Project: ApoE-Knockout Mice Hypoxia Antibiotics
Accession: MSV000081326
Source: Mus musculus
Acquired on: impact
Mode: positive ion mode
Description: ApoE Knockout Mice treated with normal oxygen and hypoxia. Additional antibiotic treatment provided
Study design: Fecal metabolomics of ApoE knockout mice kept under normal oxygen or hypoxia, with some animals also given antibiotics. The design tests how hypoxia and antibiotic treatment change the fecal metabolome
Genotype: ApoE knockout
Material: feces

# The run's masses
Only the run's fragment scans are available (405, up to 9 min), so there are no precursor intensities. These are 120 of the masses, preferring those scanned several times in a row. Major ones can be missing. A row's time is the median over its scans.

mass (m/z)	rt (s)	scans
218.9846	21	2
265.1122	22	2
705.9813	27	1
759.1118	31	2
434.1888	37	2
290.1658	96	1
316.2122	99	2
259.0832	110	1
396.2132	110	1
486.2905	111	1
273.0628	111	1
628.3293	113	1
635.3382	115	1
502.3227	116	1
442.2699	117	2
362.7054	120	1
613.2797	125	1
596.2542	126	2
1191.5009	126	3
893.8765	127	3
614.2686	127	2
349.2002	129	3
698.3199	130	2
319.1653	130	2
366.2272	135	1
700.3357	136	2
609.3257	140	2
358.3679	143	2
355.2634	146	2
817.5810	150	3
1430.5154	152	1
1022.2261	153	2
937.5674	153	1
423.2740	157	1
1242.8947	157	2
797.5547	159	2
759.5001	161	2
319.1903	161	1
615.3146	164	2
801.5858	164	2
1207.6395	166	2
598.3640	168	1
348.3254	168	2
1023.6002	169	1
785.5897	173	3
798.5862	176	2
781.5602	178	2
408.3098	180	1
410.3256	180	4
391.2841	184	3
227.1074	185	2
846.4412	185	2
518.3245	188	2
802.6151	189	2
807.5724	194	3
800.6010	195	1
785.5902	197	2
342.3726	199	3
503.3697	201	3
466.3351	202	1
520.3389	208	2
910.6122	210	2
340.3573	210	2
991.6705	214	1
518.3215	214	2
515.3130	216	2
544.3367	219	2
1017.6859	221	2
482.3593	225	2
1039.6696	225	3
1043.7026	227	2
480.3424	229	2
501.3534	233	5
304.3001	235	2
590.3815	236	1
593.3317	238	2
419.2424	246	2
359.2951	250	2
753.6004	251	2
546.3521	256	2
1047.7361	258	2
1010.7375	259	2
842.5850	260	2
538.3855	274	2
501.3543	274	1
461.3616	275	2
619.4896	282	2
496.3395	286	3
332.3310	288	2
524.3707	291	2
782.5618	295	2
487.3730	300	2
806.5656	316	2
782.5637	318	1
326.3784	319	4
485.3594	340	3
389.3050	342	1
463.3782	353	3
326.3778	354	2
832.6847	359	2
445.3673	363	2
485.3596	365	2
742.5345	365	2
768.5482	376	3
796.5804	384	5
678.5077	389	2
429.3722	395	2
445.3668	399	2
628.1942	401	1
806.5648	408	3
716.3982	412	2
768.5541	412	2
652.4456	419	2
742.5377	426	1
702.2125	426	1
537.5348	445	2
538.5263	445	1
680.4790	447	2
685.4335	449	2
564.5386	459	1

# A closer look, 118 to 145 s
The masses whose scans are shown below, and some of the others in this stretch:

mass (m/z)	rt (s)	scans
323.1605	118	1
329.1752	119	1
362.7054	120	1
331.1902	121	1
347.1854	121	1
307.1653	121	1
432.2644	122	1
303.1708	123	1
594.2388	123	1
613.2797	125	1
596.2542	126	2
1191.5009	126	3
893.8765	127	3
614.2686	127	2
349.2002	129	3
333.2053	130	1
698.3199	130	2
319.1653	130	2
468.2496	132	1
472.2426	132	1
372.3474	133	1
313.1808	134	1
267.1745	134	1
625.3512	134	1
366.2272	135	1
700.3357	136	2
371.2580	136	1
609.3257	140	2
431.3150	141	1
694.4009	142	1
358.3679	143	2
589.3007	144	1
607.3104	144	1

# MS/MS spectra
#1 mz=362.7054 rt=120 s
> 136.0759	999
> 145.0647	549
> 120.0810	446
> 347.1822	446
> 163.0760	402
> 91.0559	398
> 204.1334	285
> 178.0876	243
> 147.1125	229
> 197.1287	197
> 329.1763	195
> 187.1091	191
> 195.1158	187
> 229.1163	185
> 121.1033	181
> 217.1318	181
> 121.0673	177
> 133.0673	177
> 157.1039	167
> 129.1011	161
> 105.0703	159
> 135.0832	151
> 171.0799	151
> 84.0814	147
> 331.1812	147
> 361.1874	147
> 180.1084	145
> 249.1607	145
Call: Fragments with one fitting formula: 147.1125 C6H15N2O2+, 120.0810 C8H10N+, 105.0703 C8H9+, 84.0814 C5H10N+. Possible markers: 120.0810 (phenylalanine immonium).

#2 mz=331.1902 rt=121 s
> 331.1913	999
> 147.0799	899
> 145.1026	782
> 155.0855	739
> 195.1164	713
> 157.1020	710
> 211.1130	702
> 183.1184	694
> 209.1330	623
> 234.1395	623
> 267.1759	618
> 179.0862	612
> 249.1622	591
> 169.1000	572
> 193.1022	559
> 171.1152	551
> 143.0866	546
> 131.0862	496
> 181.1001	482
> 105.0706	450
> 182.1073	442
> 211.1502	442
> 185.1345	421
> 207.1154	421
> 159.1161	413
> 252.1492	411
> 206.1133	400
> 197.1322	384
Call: C20H27O4+; most likely C20H26O4 as [M+H]+. No structure assigned.
Peak formulas, by exact mass:
105.0706 C8H9+
131.0862 C10H11+
143.0866 C11H11+ (loss of C9H16O4)
145.1026 C11H13+ (loss of C9H14O4)
147.0799 C10H11O+ (loss of C10H16O3)
155.0855 C12H11+ (loss of C8H16O4)
157.1020 C12H13+ (loss of C8H14O4)
179.0862 C14H11+
183.1184 C14H15+ (loss of C6H12O4)
195.1164 C15H15+ (loss of C5H12O4)
197.1322 C15H17+ (loss of C5H10O4)
209.1330 C16H17+ (loss of C4H10O4)
211.1130 C15H15O+ (loss of C5H12O3)
234.1395 C18H18+•
267.1759 C19H23O+ (loss of CH2O2 + H2O)
331.1913 C20H27O4+ (precursor)

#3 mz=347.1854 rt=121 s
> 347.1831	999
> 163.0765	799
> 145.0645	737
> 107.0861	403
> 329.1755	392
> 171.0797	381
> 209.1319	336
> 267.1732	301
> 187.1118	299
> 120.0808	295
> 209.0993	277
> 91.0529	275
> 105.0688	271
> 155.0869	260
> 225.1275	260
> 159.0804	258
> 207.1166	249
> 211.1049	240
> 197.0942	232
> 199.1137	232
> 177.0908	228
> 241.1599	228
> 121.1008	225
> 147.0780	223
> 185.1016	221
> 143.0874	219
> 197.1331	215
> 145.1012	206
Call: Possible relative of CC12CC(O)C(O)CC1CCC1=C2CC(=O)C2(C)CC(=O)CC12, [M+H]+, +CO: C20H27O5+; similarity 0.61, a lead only. Losses from the precursor: H2O to 329.1755. Fragments with one fitting formula: 155.0869 C12H11+, 145.1012 C11H13+, 121.1008 C9H13+, 120.0808 C8H10N+, 107.0861 C8H11+. Possible markers: 120.0808 (phenylalanine immonium).

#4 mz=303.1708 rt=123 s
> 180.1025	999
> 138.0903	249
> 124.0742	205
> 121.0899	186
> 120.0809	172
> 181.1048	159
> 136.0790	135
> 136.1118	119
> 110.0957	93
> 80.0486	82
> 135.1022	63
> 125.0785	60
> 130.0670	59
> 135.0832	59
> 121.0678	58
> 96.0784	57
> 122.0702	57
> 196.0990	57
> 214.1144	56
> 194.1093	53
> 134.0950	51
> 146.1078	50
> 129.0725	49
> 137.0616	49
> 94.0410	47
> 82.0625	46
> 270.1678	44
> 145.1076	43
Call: C17H23N2O3+; most likely C17H22N2O3 as [M+H]+. No structure assigned. This scan alone may not settle the call.
Peak formulas, by exact mass:
80.0486 C5H6N+
110.0957 C7H12N+ (loss of C10H11NO3)
120.0809 C8H10N+ (loss of C9H13NO3)
135.1022 C6H15O3+ (loss of C11H8N2)
136.1118 C9H14N+ (loss of C8H9NO3)
180.1025 C10H14NO2+ (loss of C7H9NO)

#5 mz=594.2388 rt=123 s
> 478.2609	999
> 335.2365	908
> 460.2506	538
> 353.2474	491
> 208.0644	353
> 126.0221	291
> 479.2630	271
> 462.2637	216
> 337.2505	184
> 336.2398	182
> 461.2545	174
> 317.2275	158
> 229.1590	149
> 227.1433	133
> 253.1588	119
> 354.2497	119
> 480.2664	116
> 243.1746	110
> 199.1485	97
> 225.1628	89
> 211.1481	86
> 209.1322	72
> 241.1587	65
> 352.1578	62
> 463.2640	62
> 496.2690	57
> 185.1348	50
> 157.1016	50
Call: C26H44NO10S2+; most likely C26H43NO10S2 as [M+H]+. No structure assigned.
Peak formulas, by exact mass:
126.0221 C2H8NO3S+
157.1016 C12H13+
199.1485 C15H19+
208.0644 C7H14NO4S+
209.1322 C16H17+
211.1481 C16H19+
225.1628 C17H21+
227.1433 C16H19O+
229.1590 C16H21O+
241.1587 C17H21O+
243.1746 C17H23O+
253.1588 C18H21O+
317.2275 C24H29+
335.2365 C24H31O+
352.1578 C18H26NO4S+
353.2474 C24H33O2+
460.2506 C23H40O7S+•
Possible structures for C26H43NO10S2 [M+H]+ (probability):
4% CC(CCC(=O)NCCS(=O)(=O)O)C1CCC2C3C(=O)CC4CC(OS(=O)(=O)O)CCC4(C)C3CC(O)C12C (in silico)
3% CC(CCC(=O)NCCS(=O)(=O)O)C1CCC2C3C(OS(=O)(=O)O)CC4CC(=O)CCC4(C)C3CC(O)C12C (in silico)
3% CC(CCC(=O)NCCS(=O)(=O)O)C1CCC2C3C(O)CC4CC(=O)CCC4(C)C3CC(OS(=O)(=O)O)C12C (in silico)
90% other

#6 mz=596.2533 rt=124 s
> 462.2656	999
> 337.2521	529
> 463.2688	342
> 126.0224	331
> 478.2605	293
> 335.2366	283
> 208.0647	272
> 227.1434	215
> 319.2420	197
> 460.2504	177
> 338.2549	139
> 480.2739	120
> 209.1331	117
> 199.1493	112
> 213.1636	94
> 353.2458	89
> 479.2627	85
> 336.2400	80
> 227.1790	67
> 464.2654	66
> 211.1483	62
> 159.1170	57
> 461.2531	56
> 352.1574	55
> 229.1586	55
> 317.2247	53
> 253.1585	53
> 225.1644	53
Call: Tentatively 3-Sulfocholyltaurine, CC(CCC(=O)NCCS(=O)(=O)O)C1CCC2C3C(O)CC4CC(OS(=O)(=O)O)CCC4(C)C3CC(O)C12C or a related isomer (C26H45NO10S2, [M+H]+).
Peak formulas, by exact mass:
126.0224 C2H8NO3S+
159.1170 C12H15+
199.1493 C15H19+
208.0647 C7H14NO4S+
209.1331 C16H17+
211.1483 C16H19+
213.1636 C16H21+
225.1644 C17H21+
227.1434 C16H19O+
227.1790 C17H23+
229.1586 C16H21O+
253.1585 C18H21O+
319.2420 C24H31+
335.2366 C24H31O+
337.2521 C24H33O+
352.1574 C18H26NO4S+
460.2504 C23H40O7S+•
464.2654 C25H38NO7+
Possible structures for C26H45NO10S2 [M+H]+ (probability):
40% 3-Sulfocholyltaurine, CC(CCC(=O)NCCS(=O)(=O)O)C1CCC2C3C(O)CC4CC(OS(=O)(=O)O)CCC4(C)C3CC(O)C12C
13% CC(CCC(=O)NCCS(=O)(=O)O)C1CCC2C3C(OS(=O)(=O)O)CC4CC(O)CCC4(C)C3CC(O)C12C
6% CC(CCC(=O)NCCS(=O)(=O)O)C1CCC2C3C(OS(=O)(=O)O)C(O)C4CC(O)CCC4(C)C3CCC12C
41% other

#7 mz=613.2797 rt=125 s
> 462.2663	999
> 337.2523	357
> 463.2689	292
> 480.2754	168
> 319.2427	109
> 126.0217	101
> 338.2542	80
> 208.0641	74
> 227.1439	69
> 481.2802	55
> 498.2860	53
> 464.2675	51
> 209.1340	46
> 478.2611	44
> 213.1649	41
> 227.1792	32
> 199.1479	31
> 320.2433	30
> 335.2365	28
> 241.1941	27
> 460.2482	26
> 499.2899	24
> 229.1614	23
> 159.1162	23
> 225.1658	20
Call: Appears at about the same time as scan 6, and together they fit one molecule, C26H45NO10S2, as [M+H]+ there and [M+NH4]+ here. Tentatively 3-Sulfocholyltaurine, CC(CCC(=O)NCCS(=O)(=O)O)C1CCC2C3C(O)CC4CC(OS(=O)(=O)O)CCC4(C)C3CC(O)C12C or a related isomer (C26H45NO10S2, [M+NH4]+).
Peak formulas, by exact mass:
126.0217 C2H8NO3S+
208.0641 C7H14NO4S+
209.1340 C16H17+
213.1649 C16H21+
227.1439 C16H19O+
Possible structures for C26H45NO10S2 [M+NH4]+ (probability):
28% 3-Sulfocholyltaurine, CC(CCC(=O)NCCS(=O)(=O)O)C1CCC2C3C(O)CC4CC(OS(=O)(=O)O)CCC4(C)C3CC(O)C12C
14% CC(CCC(=O)NCCS(=O)(=O)O)C1CCC2C3C(OS(=O)(=O)O)CC4CC(O)CCC4(C)C3CC(O)C12C
3% CC(CCC(=O)NCCS(=O)(=O)O)C1CCC2C3C(O)CC4CC(O)CCC4(C)C3CC(OS(=O)(=O)O)C12C (in silico)
55% other

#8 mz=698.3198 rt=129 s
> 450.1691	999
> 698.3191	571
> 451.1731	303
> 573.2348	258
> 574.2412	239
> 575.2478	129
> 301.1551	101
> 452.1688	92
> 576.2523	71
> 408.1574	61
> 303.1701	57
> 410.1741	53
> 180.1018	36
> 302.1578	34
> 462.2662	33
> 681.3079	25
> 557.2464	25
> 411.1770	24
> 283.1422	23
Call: C35H48N5O8S+; most likely C35H47N5O8S as [M+H]+. No structure assigned.
Peak formulas, by exact mass:
303.1701 C17H23N2O3+
452.1688 C25H26NO7+
698.3191 C35H48N5O8S+ (precursor)
Possible structures for C35H47N5O8S [M+H]+ (probability):
15% C=CC1=C(C)C(Cc2[nH]c(Cc3[nH]c(CC4NC(=O)C(CC)=C4C)c(C)c3CCC(=O)O)c(CCC(=O)NCCS(=O)(=O)O)c2C)NC1=O (in silico)
85% other

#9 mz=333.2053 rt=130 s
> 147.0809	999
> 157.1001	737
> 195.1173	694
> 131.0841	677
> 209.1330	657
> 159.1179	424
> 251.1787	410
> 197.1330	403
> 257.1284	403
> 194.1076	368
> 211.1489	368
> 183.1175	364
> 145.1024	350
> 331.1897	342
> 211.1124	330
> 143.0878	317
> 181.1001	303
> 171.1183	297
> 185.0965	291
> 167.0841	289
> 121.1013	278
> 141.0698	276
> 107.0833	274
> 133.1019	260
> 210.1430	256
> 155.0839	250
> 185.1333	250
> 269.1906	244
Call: Tentatively CC(C)(O)c1ccc2c(c1)C(O)CC1C(C)(C(=O)O)CCCC21C (C20H28O4, [M+H]+).

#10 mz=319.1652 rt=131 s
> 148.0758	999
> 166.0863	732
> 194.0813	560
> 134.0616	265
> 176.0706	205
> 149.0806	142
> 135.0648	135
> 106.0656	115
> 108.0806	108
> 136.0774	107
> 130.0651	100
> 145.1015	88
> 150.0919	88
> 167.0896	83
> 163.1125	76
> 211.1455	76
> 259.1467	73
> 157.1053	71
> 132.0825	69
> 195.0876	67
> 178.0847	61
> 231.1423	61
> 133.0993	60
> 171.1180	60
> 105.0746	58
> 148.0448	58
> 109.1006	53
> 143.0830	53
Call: C17H23N2O4+; most likely C17H22N2O4 as [M+H]+. No structure assigned.
Peak formulas, by exact mass:
106.0656 C7H8N+
108.0806 C7H10N+
109.1006 C8H13+
130.0651 C9H8N+ (loss of C8H15NO4)
135.0648 C5H11O4+ (loss of C12H12N2)
145.1015 C11H13+ (loss of C6H10N2O4)
148.0758 C9H10NO+ (loss of C8H13NO3)
150.0919 C9H12NO+ (loss of C8H11NO3)
163.1125 C11H15O+ (loss of C6H8N2O3)
166.0863 C9H12NO2+ (loss of C8H11NO2)
171.1180 C13H15+ (loss of C4H8N2O4)
176.0706 C10H10NO2+ (loss of C7H13NO2)
194.0813 C10H12NO3+ (loss of C7H11NO)
211.1455 C11H19N2O2+ (loss of C6H4O2)

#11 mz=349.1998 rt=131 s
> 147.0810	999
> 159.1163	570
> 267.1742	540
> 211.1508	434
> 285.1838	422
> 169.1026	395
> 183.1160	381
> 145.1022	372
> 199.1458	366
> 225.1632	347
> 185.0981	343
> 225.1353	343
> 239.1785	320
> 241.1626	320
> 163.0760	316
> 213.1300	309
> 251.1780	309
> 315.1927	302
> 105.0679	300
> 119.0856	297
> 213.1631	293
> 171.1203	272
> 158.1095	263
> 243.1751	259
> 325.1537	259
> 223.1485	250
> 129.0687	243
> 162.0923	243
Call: C20H29O5+; most likely C20H28O5 as [M+H]+. No structure assigned.
Peak formulas, by exact mass:
119.0856 C9H11+
145.1022 C11H13+
147.0810 C10H11O+
158.1095 C12H14+•
159.1163 C12H15+ (loss of C8H14O5)
163.0760 C10H11O2+ (loss of C10H18O3)
169.1026 C13H13+ (loss of C7H16O5)
183.1160 C14H15+ (loss of C6H14O5)
213.1631 C16H21+ (loss of C4H8O5)
223.1485 C17H19+
225.1632 C17H21+ (loss of C3H8O5)
239.1785 C18H23+ (loss of C2H6O5)
243.1751 C17H23O+ (loss of C3H6O4)
267.1742 C19H23O+
285.1838 C19H25O2+ (loss of CH2O2 + H2O)
Possible structures for C20H28O5 [M+H]+ (probability):
20% CC1C(O)CC23COC(=O)C2=CCCC3C1(C)CCC1COC(=O)C1
80% other

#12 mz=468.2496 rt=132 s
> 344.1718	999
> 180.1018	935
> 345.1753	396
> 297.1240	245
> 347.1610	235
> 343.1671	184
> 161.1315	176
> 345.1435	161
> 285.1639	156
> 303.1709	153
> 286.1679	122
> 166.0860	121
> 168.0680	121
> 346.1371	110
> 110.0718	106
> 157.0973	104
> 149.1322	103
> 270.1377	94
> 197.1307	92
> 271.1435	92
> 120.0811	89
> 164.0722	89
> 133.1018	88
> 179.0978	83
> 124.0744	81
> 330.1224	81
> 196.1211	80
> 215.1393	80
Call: Candidate ion formulas, none certain: C26H34N3O5+, score 0.16. Fragments with one fitting formula: 149.1322 C11H17+, 133.1018 C10H13+, 120.0811 C8H10N+.

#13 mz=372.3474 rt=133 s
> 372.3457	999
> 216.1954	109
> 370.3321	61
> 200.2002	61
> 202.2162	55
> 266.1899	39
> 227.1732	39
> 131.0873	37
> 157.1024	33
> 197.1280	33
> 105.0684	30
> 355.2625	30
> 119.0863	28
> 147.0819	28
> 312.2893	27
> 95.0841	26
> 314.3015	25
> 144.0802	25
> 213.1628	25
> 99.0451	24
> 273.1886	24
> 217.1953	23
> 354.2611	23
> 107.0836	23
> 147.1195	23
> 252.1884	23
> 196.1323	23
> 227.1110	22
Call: Composition C22H46NO3+; not identified further. This scan alone may not settle the call.

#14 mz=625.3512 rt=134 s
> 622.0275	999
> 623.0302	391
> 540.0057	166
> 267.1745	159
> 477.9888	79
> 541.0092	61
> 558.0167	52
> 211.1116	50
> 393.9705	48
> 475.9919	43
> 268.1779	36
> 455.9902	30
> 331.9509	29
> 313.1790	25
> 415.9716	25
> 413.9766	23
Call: Tentative composition C40H49O6+. This scan alone may not settle the call. Some main peaks are unassigned, so the spectrum may be mixed.

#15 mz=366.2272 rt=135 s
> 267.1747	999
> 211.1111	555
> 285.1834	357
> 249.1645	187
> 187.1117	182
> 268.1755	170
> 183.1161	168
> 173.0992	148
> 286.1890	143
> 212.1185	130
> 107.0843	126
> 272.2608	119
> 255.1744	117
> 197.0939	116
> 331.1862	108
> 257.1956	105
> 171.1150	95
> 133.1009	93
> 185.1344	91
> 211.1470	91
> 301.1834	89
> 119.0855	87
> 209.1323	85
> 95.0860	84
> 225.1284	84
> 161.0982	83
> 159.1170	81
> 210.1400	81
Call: Tentative composition C20H32NO5+. This scan alone may not settle the call.

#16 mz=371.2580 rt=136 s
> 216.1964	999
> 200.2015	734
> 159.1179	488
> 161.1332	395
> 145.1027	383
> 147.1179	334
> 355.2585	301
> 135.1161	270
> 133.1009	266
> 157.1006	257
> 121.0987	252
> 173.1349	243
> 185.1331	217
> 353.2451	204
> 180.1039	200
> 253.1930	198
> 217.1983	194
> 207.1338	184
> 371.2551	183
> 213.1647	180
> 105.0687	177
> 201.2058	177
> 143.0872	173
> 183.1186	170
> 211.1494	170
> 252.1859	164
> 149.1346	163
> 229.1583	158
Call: Composition C24H35O3+; not identified further. This scan alone may not settle the call.

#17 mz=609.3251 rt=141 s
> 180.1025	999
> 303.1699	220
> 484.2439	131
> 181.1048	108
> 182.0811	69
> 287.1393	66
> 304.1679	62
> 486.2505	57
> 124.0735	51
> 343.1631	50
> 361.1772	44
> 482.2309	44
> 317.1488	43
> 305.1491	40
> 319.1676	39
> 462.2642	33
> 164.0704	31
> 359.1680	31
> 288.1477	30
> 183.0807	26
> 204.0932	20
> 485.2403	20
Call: C33H45N4O7+; most likely C33H44N4O7 as [M+H]+. No structure assigned.
Peak formulas, by exact mass:
180.1025 C10H14NO2+
182.0811 C9H12NO3+
287.1393 C16H19N2O3+
303.1699 C17H23N2O3+
305.1491 C16H21N2O4+
317.1488 C17H21N2O4+
343.1631 C14H23N4O6+
361.1772 C19H25N2O5+
484.2439 C26H34N3O6+ (loss of C7H11NO)
486.2505 C27H36NO7+ (loss of C6H9N3)

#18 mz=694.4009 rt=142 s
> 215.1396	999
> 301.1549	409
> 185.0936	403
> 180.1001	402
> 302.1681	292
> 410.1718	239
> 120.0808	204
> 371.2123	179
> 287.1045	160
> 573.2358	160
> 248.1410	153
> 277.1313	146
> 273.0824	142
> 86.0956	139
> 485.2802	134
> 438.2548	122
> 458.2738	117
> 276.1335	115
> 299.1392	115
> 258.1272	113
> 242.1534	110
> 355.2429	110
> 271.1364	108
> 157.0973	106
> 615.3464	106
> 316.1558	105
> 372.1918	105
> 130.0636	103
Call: Fragments with one fitting formula: 120.0808 C8H10N+, 86.0956 C5H12N+. Possible markers: 120.0808 (phenylalanine immonium).

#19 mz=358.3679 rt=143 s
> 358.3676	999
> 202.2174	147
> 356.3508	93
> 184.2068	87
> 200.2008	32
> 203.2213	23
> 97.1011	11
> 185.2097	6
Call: C22H48NO2+; most likely C22H48NO2 as [M]+. No structure assigned.
Peak formulas, by exact mass:
97.1011 C7H13+
184.2068 C12H26N+ (loss of C10H22O2)
200.2008 C12H26NO+ (loss of C10H22O)
202.2174 C12H28NO+ (loss of C10H20O)
358.3676 C22H48NO2+ (precursor)
Possible structures for C22H48NO2 [M]+ (probability):
19% C[N+](C)(CCCCCCCCCCO)CCCCCCCCCCO (in silico)
81% other

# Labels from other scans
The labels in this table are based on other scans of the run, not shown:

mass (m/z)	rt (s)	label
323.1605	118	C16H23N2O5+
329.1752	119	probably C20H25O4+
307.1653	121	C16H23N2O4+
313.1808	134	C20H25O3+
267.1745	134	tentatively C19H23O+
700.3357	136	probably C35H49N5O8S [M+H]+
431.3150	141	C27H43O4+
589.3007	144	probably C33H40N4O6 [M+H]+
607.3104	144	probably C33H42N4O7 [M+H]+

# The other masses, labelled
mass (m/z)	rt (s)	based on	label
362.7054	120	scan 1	no label
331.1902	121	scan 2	probably C20H26O4 [M+H]+
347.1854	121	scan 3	no label
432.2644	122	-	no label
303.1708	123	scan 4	probably C17H22N2O3 [M+H]+
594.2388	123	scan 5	probably C26H43NO10S2 [M+H]+
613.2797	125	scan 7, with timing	probably [M+NH4]+ of the molecule that gives 596.2542 (tentatively 3-Sulfocholyltaurine or an isomer)
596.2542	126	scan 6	tentatively 3-Sulfocholyltaurine or an isomer, C26H45NO10S2 [M+H]+
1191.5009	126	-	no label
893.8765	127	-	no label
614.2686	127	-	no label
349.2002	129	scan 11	probably C20H28O5 [M+H]+
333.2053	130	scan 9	tentatively CC(C)(O)c1ccc2c(c1)C(O)CC1C(C)(C(=O)O)CCCC21C, C20H28O4 [M+H]+
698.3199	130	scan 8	probably C35H47N5O8S [M+H]+
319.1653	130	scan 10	probably C17H22N2O4 [M+H]+
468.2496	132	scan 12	no label
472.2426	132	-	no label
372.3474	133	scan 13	probably C22H46NO3+
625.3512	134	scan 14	tentatively C40H49O6+ (the spectrum may be mixed)
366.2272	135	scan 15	tentatively C20H32NO5+
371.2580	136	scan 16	probably C24H35O3+
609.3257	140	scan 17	probably C33H44N4O7 [M+H]+
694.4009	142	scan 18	no label
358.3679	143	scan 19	probably C22H48NO2 [M]+

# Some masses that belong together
- At 126 s, 2 masses probably come from one molecule, tentatively 3-Sulfocholyltaurine or an isomer (C26H45NO10S2): 596.2542 [M+H]+ and 613.2797 [M+NH4]+.